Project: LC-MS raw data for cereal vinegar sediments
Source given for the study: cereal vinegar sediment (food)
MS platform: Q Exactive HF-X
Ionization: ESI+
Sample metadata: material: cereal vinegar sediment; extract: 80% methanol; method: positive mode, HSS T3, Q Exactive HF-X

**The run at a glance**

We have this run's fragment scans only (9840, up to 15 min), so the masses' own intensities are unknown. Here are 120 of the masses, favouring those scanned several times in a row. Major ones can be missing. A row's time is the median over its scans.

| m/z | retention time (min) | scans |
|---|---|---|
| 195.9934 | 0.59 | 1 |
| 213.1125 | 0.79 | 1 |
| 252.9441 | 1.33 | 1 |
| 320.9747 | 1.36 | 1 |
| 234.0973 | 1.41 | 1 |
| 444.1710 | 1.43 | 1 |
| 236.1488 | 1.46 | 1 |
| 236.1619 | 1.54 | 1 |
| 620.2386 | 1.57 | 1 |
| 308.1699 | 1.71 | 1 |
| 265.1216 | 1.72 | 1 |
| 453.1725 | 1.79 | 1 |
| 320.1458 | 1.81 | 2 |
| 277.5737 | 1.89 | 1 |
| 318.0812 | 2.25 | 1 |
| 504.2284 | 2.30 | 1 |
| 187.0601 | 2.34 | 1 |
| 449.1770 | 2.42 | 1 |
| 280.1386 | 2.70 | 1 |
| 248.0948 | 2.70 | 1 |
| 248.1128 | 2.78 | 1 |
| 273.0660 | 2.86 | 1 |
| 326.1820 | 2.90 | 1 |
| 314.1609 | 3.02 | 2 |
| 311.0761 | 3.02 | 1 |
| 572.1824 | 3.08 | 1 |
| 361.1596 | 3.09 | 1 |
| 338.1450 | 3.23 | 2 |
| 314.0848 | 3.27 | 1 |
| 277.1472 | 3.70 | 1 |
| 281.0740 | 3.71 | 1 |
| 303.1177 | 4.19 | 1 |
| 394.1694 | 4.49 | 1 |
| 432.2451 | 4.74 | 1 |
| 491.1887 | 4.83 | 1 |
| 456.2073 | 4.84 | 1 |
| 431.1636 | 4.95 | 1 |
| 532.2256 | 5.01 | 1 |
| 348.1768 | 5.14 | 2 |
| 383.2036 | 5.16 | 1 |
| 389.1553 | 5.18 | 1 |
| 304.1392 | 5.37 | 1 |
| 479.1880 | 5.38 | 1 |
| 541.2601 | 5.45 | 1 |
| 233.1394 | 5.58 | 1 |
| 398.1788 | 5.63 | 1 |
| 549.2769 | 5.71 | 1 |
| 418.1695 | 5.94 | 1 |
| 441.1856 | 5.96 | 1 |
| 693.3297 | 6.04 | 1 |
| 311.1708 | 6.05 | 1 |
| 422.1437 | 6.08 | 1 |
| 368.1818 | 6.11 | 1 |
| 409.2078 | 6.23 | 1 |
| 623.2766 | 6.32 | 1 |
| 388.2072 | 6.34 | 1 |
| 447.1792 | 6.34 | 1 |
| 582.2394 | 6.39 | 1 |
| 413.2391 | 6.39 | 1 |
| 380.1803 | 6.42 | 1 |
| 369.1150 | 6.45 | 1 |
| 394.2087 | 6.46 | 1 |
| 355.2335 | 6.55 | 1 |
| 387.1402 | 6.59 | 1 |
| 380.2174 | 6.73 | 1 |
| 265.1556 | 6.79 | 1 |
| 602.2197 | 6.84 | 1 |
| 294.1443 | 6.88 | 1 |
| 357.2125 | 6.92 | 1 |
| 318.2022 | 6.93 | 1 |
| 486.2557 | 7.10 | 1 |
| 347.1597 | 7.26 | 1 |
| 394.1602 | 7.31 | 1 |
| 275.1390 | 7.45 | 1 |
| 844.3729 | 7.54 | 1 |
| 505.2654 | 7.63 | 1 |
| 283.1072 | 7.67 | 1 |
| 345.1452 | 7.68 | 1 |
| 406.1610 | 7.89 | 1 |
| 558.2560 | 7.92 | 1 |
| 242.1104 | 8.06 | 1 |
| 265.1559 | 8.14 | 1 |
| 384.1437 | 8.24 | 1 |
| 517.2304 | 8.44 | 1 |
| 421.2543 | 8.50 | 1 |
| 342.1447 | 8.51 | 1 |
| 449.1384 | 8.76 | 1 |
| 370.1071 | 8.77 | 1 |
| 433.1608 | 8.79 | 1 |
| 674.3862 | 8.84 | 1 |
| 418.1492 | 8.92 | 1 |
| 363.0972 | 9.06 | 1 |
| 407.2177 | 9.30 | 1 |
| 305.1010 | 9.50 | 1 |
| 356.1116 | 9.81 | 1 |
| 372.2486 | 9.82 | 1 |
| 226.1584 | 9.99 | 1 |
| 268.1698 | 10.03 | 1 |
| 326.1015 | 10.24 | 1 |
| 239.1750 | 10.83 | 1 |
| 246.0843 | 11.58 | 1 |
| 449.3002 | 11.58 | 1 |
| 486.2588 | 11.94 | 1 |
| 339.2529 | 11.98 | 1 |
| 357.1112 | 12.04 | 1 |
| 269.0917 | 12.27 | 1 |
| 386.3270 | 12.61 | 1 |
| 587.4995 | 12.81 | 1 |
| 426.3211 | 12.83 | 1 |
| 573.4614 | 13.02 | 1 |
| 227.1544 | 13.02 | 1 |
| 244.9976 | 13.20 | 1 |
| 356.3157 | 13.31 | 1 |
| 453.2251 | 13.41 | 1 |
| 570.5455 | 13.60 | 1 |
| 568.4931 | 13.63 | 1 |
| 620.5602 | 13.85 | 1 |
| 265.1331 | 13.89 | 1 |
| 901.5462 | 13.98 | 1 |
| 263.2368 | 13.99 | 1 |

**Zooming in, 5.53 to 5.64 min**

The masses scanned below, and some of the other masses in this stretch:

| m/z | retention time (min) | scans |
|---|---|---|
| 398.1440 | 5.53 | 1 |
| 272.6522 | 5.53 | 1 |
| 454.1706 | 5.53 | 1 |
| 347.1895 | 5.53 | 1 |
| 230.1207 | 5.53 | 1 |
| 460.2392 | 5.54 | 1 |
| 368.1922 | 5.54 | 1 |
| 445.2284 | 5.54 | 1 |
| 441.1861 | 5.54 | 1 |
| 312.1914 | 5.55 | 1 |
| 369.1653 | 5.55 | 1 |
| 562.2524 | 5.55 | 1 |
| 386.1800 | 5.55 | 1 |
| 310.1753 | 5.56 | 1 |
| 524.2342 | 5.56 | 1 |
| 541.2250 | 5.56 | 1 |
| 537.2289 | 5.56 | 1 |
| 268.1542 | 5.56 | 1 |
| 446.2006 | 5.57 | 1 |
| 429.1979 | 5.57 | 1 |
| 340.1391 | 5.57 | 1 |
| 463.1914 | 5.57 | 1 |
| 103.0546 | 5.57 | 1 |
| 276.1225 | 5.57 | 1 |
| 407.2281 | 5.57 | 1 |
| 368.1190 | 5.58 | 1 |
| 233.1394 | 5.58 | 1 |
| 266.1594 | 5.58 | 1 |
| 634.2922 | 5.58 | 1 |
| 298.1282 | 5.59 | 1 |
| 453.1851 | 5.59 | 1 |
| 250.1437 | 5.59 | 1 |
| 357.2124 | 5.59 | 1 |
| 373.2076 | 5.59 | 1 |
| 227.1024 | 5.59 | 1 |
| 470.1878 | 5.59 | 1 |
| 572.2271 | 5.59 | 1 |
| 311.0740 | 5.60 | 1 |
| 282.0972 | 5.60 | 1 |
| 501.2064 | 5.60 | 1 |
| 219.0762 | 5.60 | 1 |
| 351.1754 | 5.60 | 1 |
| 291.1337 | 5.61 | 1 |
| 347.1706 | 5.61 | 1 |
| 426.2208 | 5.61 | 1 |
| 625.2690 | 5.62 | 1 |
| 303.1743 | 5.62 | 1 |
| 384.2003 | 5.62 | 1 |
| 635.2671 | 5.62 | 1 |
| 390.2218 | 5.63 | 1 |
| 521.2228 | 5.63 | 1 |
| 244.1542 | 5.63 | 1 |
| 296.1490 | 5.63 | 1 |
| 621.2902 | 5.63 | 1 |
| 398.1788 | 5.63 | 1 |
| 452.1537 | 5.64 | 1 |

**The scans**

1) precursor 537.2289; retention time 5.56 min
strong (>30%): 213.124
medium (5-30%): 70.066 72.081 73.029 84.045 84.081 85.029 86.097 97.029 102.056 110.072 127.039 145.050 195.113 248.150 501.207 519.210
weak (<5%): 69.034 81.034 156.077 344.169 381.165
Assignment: Precursor loses C12H20O10 to 213.124. Low-mass fragments fit 127.039 C6H7O3+, 110.072 C5H8N3+, 102.056 C4H8NO2+, 97.029 C5H5O2+, 86.097 C5H12N+, 85.029 C4H5O2+, 84.081 C5H10N+, 84.045 C4H6NO+, 73.029 C3H5O2+, 72.081 C4H10N+, 70.066 C4H8N+. Often a marker: 70.066 (proline immonium); isomers are possible. No formula scored well. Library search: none.

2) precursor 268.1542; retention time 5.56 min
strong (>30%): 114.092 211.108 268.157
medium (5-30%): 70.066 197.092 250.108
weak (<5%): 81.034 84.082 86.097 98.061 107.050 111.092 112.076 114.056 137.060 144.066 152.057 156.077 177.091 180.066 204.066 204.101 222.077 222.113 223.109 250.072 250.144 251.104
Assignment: Ion C14H22NO4+, likely [M+H]+ of C14H21NO4; structure open.
Peak assignments: 268.157 C14H22NO4+ (precursor); 250.144 C14H20NO3+ (loss of H2O); 222.113 C12H16NO3+ (loss of C2H6O); 180.066 C9H10NO3+ (loss of C5H12O); 177.091 C11H13O2+ (loss of C3H9NO2); 144.066 C6H10NO3+; 137.060 C8H9O2+; 114.092 C6H12NO+; 114.056 C5H8NO2+; 112.076 C6H10NO+; 107.050 C7H7O+; 98.061 C5H8NO+; 86.097 C5H12N+; 84.082 C5H10N+; 81.034 C5H5O+; 70.066 C4H8N+

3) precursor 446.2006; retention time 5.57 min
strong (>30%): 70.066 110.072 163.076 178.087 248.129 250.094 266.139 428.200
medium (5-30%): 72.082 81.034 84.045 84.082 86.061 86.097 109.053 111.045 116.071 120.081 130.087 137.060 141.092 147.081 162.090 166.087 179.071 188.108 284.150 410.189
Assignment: Best ion formula, uncertain: C20H32NO10+.
Peak assignments: 284.150 C14H22NO5+; 266.139 C14H20NO4+; 250.094 C9H16NO7+; 248.129 C14H18NO3+; 188.108 C12H14NO+; 179.071 C10H11O3+; 178.087 C10H12NO2+; 166.087 C9H12NO2+; 163.076 C10H11O2+; 147.081 C10H11O+; 141.092 C8H13O2+; 137.060 C8H9O2+; 130.087 C6H12NO2+; 120.081 C8H10N+; 116.071 C5H10NO2+; 111.045 C6H7O2+; 109.053 C6H7NO+•; 86.097 C5H12N+; 86.061 C4H8NO+; 84.082 C5H10N+; 84.045 C4H6NO+; 81.034 C5H5O+; 72.082 C4H10N+; 70.066 C4H8N+

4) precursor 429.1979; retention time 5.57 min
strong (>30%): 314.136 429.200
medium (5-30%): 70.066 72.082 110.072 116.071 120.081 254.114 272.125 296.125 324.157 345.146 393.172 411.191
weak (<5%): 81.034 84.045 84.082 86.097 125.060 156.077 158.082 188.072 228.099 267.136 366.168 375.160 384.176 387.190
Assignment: Tentative formulas, best first: C18H29N4O8+ 0.66. If right, neutral C18H28N4O8, [M+H]+. If C18H29N4O8+: fragment formulas: 411.191 C18H27N4O7+, 387.190 C16H27N4O7+, 366.168 C17H24N3O6+, 324.157 C15H22N3O5+, 314.136 C13H20N3O6+, 296.125 C13H18N3O5+, 272.125 C11H18N3O5+, 267.136 C13H19N2O4+, 254.114 C11H16N3O4+, 228.099 C9H14N3O4+, 188.072 C11H10NO2+, 158.082 C7H12NO3+, 156.077 C6H10N3O2+, 125.060 C7H9O2+, 120.081 C8H10N+, 116.071 C5H10NO2+, 110.072 C5H8N3+, 86.097 C5H12N+, 84.082 C5H10N+, 84.045 C4H6NO+, 81.034 C5H5O+, 72.082 C4H10N+, 70.066 C4H8N+. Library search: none.

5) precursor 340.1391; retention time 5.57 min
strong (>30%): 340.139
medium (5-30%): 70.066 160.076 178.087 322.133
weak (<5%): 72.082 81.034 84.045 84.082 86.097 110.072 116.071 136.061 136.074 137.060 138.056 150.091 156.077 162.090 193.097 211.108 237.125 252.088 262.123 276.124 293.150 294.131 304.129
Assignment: Best ion formula, uncertain: C16H22NO7+.
Peak assignments: 340.139 C16H22NO7+ (precursor); 276.124 C15H18NO4+ (loss of CH2O2 + H2O); 252.088 C12H14NO5+ (loss of C4H8O2); 178.087 C10H12NO2+; 160.076 C10H10NO+; 150.091 C9H12NO+; 138.056 C7H8NO2+; 137.060 C8H9O2+; 136.061 C4H10NO4+; 116.071 C5H10NO2+; 86.097 C5H12N+; 84.082 C5H10N+; 84.045 C4H6NO+; 81.034 C5H5O+; 72.082 C4H10N+; 70.066 C4H8N+

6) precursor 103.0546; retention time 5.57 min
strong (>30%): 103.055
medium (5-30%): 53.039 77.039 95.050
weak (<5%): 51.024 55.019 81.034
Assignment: Composition C8H7+; not identified further.
Peak assignments: 103.055 C8H7+ (precursor); 77.039 C6H5+ (loss of C2H2); 53.039 C4H5+ (loss of C4H2); 51.024 C4H3+ (loss of C4H4)

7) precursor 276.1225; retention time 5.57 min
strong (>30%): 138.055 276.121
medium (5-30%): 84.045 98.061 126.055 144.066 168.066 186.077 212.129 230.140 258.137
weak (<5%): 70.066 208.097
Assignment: Level 4: C15H18NO4+.
Peak assignments: 276.121 C15H18NO4+ (precursor); 208.097 C11H14NO3+ (loss of C4H4O); 186.077 C8H12NO4+ (loss of C7H6); 168.066 C8H10NO3+; 144.066 C6H10NO3+; 138.055 C7H8NO2+; 126.055 C6H8NO2+; 98.061 C5H8NO+; 84.045 C4H6NO+; 70.066 C4H8N+

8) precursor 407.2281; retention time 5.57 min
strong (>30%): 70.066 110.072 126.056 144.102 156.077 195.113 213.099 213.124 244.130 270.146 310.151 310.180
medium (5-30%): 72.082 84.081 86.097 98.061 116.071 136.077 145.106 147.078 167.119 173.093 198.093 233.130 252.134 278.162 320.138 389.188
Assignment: Ion C20H31N4O5+, likely [M+H]+ of C20H30N4O5; structure open.
Possible structures for C20H30N4O5 [M+H]+ (probability): 10% O=C(O)C1CCCN1C(=O)C1CCCN1C(=O)C1CCCN1C(=O)C1CCCN1 (in silico); 90% other
Peak assignments: 310.180 C18H22N4O+•; 270.146 C12H20N3O4+; 244.130 C10H18N3O4+; 233.130 C13H17N2O2+; 213.124 C10H17N2O3+; 213.099 C8H13N4O3+; 195.113 C10H15N2O2+; 173.093 C7H13N2O3+; 167.119 C9H15N2O+; 156.077 C6H10N3O2+; 147.078 C5H11N2O3+; 144.102 C7H14NO2+; 136.077 C8H10NO+; 126.056 C6H8NO2+; 116.071 C5H10NO2+; 110.072 C5H8N3+; 98.061 C5H8NO+; 86.097 C5H12N+; 84.081 C5H10N+; 72.082 C4H10N+; 70.066 C4H8N+

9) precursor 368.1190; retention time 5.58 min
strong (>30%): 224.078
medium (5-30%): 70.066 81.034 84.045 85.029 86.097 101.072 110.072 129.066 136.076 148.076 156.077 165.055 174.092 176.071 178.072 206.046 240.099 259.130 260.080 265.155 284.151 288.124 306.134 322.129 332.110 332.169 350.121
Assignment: Low-mass fragments fit 156.077 C6H10N3O2+, 136.076 C8H10NO+, 129.066 C5H9N2O2+, 110.072 C5H8N3+, 101.072 C4H9N2O+, 86.097 C5H12N+, 85.029 C4H5O2+, 84.045 C4H6NO+, 81.034 C5H5O+, 70.066 C4H8N+. Often a marker: 136.076 (tyrosine immonium), 110.072 (histidine immonium), 84.045 (glutamate or glutamine fragment); isomers are possible. No formula scored well. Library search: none.

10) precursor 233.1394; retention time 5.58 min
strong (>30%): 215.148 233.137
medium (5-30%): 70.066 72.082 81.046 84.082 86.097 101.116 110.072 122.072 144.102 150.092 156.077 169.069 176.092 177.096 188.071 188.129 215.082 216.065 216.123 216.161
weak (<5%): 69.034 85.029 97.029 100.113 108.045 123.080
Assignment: Low-mass fragments fit 150.092 C9H12NO+, 122.072 C6H8N3+, 110.072 C5H8N3+, 108.045 C6H6NO+, 100.113 C6H14N+, 86.097 C5H12N+, 85.029 C4H5O2+, 84.082 C5H10N+, 81.046 C4H5N2+, 72.082 C4H10N+, 70.066 C4H8N+. Often a marker: 86.097 (leucine or isoleucine immonium), 84.082 (lysine or pipecolate immonium), 70.066 (proline immonium); isomers are possible. No formula scored well. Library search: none.

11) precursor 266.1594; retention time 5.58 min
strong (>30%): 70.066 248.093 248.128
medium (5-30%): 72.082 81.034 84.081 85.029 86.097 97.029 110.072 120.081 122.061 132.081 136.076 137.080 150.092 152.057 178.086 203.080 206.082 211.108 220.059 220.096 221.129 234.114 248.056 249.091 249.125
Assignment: Best ion formula, uncertain: C11H24NO6+.
Peak assignments: 178.086 C10H12NO2+; 152.057 C4H10NO5+; 150.092 C9H12NO+; 136.076 C8H10NO+; 132.081 C9H10N+; 122.061 C7H8NO+; 120.081 C8H10N+; 97.029 C5H5O2+; 86.097 C5H12N+; 85.029 C4H5O2+; 84.081 C5H10N+; 81.034 C5H5O+; 72.082 C4H10N+; 70.066 C4H8N+

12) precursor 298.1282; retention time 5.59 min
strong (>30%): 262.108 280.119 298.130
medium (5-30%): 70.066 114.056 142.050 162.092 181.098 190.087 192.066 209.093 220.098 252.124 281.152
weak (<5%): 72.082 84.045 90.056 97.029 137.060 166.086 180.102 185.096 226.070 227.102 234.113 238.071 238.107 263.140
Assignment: Composition C14H20NO6+; not identified further.
Peak assignments: 298.130 C14H20NO6+ (precursor); 280.119 C14H18NO5+ (loss of H2O); 262.108 C14H16NO4+ (loss of 2 H2O); 252.124 C13H18NO4+ (loss of CH2O2); 238.071 C11H12NO5+ (loss of C3H8O); 234.113 C13H16NO3+ (loss of CH2O2 + H2O); 220.098 C12H14NO3+ (loss of C2H6O3); 192.066 C10H10NO3+; 190.087 C11H12NO2+; 180.102 C10H14NO2+; 166.086 C9H12NO2+; 162.092 C10H12NO+; 142.050 C6H8NO3+; 137.060 C8H9O2+; 114.056 C5H8NO2+; 97.029 C5H5O2+; 90.056 C3H8NO2+; 84.045 C4H6NO+; 72.082 C4H10N+; 70.066 C4H8N+

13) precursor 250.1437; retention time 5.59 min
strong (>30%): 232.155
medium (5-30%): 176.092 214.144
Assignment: Composition C14H20NO3+; not identified further. This ion alone may not settle the call. Much of the strong signal is not assigned to this ion.

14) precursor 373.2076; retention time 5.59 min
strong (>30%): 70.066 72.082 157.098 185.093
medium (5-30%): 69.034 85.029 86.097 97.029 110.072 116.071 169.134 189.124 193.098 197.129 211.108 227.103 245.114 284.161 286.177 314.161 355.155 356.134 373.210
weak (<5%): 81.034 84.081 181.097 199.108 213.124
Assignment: Ion C16H29N4O6+, likely [M+H]+ of C16H28N4O6; structure open. Class: Polypeptides.
Possible structures for C16H28N4O6 [M+H]+ (probability): 18% CC(NC(=O)C(NC(=O)C1CCCN1C(=O)C(N)CO)C(C)C)C(=O)O (in silico); 82% other
Peak assignments: 373.210 C16H29N4O6+ (precursor); 314.161 C15H24NO6+ (loss of CH5N3); 286.177 C13H24N3O4+ (loss of C3H5NO2); 284.161 C13H22N3O4+ (loss of C3H7NO2); 245.114 C10H17N2O5+; 227.103 C10H15N2O4+; 213.124 C10H17N2O3+; 211.108 C10H15N2O3+; 197.129 C10H17N2O2+; 193.098 C10H13N2O2+; 189.124 C8H17N2O3+; 185.093 C8H13N2O3+; 181.097 C9H13N2O2+; 169.134 C9H17N2O+; 157.098 C7H13N2O2+; 116.071 C5H10NO2+; 110.072 C5H8N3+; 97.029 C5H5O2+; 86.097 C5H12N+; 85.029 C4H5O2+; 84.081 C5H10N+; 81.034 C5H5O+; 72.082 C4H10N+; 70.066 C4H8N+; 69.034 C4H5O+

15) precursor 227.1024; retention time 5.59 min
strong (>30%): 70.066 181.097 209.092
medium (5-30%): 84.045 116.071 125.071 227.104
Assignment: Composition C10H15N2O4+; not identified further. Class: Carboxylic acids and derivatives.
Peak assignments: 227.104 C10H15N2O4+ (precursor); 209.092 C10H13N2O3+ (loss of H2O); 181.097 C9H13N2O2+ (loss of CH2O2); 125.071 C6H9N2O+; 116.071 C5H10NO2+; 84.045 C4H6NO+; 70.066 C4H8N+

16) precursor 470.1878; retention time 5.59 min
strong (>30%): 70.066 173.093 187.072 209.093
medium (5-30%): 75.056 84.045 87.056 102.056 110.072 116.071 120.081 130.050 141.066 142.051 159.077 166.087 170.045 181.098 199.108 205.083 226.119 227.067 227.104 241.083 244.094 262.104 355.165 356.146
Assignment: Low-mass fragments fit 173.093 C7H13N2O3+, 159.077 C6H11N2O3+, 142.051 C6H8NO3+, 141.066 C6H9N2O2+, 130.050 C5H8NO3+, 120.081 C8H10N+, 116.071 C5H10NO2+, 110.072 C5H8N3+, 102.056 C4H8NO2+, 87.056 C3H7N2O+, 84.045 C4H6NO+, 75.056 C2H7N2O+, 70.066 C4H8N+. Often a marker: 120.081 (phenylalanine immonium), 70.066 (proline immonium); isomers are possible. Tentative formulas, best first: C19H28N5O9+ 0.20. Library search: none.

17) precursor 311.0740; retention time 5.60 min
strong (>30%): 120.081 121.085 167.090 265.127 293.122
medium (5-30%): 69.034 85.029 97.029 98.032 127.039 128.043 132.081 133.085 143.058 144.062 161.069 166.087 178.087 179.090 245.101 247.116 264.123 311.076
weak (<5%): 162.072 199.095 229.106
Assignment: Low-mass fragments fit 132.081 C9H10N+, 127.039 C6H7O3+, 120.081 C8H10N+, 97.029 C5H5O2+, 85.029 C4H5O2+, 69.034 C4H5O+. Often a marker: 120.081 (phenylalanine immonium); isomers are possible. No formula scored well. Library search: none.

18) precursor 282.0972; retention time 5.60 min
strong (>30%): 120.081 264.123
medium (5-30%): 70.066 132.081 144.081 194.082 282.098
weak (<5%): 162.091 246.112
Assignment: Best ion formula, uncertain: C13H16NO6+.

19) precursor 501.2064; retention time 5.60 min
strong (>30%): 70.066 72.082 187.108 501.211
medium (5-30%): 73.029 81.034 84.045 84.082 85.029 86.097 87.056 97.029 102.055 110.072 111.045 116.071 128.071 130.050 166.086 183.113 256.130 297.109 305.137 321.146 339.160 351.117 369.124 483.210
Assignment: Precursor loses C6H12O6 to 321.146. Low-mass fragments fit 130.050 C5H8NO3+, 128.071 C6H10NO2+, 116.071 C5H10NO2+, 111.045 C6H7O2+, 110.072 C5H8N3+, 102.055 C4H8NO2+, 97.029 C5H5O2+, 87.056 C3H7N2O+, 86.097 C5H12N+, 85.029 C4H5O2+, 84.082 C5H10N+, 84.045 C4H6NO+, 81.034 C5H5O+, 73.029 C3H5O2+, 72.082 C4H10N+, 70.066 C4H8N+. Often a marker: 110.072 (histidine immonium), 86.097 (leucine or isoleucine immonium), 84.082 (lysine or pipecolate immonium); isomers are possible. No formula scored well. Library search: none.

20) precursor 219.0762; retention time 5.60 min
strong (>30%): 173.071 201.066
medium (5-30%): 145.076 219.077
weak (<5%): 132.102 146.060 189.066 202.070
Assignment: Ion C11H11N2O3+, likely [M+H]+ of C11H10N2O3; structure open.
Peak assignments: 219.077 C11H11N2O3+ (precursor); 201.066 C11H9N2O2+ (loss of H2O); 189.066 C10H9N2O2+ (loss of CH2O); 173.071 C10H9N2O+ (loss of CH2O2); 146.060 C9H8NO+ (loss of C2H3NO2); 145.076 C9H9N2+ (loss of C2H2O3)

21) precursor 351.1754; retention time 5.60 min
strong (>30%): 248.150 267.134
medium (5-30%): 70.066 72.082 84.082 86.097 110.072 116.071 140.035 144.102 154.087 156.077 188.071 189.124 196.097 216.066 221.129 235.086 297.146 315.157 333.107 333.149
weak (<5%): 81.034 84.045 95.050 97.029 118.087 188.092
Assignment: Ion C14H27N2O8+, likely [M+H]+ of C14H26N2O8; structure open.
Peak assignments: 315.157 C14H23N2O6+ (loss of 2 H2O); 297.146 C14H21N2O5+ (loss of 3 H2O); 267.134 C13H19N2O4+; 248.150 C11H22NO5+; 221.129 C12H17N2O2+; 189.124 C8H17N2O3+; 188.092 C8H14NO4+; 188.071 C11H10NO2+; 154.087 C8H12NO2+; 144.102 C7H14NO2+; 140.035 C6H6NO3+; 118.087 C5H12NO2+; 116.071 C5H10NO2+; 97.029 C5H5O2+; 95.050 C6H7O+; 86.097 C5H12N+; 84.082 C5H10N+; 84.045 C4H6NO+; 81.034 C5H5O+; 72.082 C4H10N+; 70.066 C4H8N+

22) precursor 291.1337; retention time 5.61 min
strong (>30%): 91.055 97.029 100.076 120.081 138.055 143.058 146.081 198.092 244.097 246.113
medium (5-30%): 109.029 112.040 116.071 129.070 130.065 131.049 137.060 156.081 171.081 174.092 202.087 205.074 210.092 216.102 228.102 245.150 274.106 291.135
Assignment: Composition C15H19N2O4+; not identified further. Possibly formed in the source.
Peak assignments: 291.135 C15H19N2O4+ (precursor); 246.113 C14H16NO3+ (loss of CH3NO); 244.097 C14H14NO3+ (loss of CH5NO); 228.102 C14H14NO2+ (loss of CH5NO2); 216.102 C13H14NO2+ (loss of C2H5NO2); 210.092 C14H12NO+; 205.074 C11H11NO3+•; 202.087 C12H12NO2+ (loss of C3H7NO2); 198.092 C13H12NO+ (loss of C2H7NO3); 174.092 C11H12NO+; 171.081 C12H11O+; 156.081 C11H10N+; 146.081 C6H12NO3+; 138.055 C7H8NO2+; 137.060 C8H9O2+; 131.049 C9H7O+; 130.065 C9H8N+; 129.070 C10H9+; 120.081 C8H10N+; 116.071 C5H10NO2+; 112.040 C5H6NO2+; 109.029 C6H5O2+; 100.076 C5H10NO+; 97.029 C5H5O2+; 91.055 C7H7+

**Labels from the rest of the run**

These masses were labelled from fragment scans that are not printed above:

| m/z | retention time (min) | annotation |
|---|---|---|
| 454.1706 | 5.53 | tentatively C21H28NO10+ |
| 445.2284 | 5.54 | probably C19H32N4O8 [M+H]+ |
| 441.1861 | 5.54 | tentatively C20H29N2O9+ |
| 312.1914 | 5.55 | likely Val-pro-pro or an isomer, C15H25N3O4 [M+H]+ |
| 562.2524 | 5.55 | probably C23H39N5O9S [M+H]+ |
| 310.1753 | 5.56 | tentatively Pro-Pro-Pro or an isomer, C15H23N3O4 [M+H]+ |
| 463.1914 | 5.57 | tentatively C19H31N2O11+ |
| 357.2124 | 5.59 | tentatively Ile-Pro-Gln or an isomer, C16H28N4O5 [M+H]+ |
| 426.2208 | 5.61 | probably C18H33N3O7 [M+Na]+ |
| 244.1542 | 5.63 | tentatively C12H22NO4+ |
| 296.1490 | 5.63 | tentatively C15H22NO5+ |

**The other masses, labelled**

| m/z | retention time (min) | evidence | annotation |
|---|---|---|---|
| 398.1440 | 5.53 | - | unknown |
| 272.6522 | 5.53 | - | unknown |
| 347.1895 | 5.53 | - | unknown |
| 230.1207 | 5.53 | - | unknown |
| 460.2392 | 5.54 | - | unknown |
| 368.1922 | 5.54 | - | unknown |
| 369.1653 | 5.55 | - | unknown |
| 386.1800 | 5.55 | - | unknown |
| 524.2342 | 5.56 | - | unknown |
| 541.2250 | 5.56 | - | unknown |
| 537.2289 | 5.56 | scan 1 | unknown |
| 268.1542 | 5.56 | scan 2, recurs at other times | probably C14H21NO4 [M+H]+ (perhaps background, or a peak's tail) |
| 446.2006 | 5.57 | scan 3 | tentatively C20H32NO10+ |
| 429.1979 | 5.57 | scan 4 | unknown |
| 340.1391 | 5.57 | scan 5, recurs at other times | tentatively C16H22NO7+ (perhaps background, or a peak's tail) |
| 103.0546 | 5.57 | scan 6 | C8H7+ |
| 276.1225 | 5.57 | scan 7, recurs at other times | C15H18NO4+ (perhaps background, or a peak's tail) |
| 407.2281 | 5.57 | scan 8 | probably C20H30N4O5 [M+H]+ |
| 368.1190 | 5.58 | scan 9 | unknown |
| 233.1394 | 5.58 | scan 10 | unknown |
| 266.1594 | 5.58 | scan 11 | tentatively C11H24NO6+ |
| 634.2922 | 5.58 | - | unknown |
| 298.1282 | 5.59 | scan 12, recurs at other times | C14H20NO6+ (perhaps background, or a peak's tail) |
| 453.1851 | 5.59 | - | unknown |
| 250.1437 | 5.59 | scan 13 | probably C14H20NO3+ (the spectrum may be mixed) |
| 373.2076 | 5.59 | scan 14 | probably C16H28N4O6 [M+H]+ |
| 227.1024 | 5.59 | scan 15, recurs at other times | C10H15N2O4+ (perhaps background, or a peak's tail) |
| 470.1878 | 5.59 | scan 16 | unknown |
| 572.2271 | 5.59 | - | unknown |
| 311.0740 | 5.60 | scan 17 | unknown |
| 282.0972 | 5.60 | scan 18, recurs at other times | tentatively C13H16NO6+ (perhaps background, or a peak's tail) |
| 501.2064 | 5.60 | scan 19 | unknown |
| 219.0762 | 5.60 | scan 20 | probably C11H10N2O3 [M+H]+ |
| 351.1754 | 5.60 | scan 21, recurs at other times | probably C14H26N2O8 [M+H]+ (perhaps background, or a peak's tail) |
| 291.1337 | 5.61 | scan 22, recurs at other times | C15H19N2O4+ (perhaps background, or a peak's tail) |
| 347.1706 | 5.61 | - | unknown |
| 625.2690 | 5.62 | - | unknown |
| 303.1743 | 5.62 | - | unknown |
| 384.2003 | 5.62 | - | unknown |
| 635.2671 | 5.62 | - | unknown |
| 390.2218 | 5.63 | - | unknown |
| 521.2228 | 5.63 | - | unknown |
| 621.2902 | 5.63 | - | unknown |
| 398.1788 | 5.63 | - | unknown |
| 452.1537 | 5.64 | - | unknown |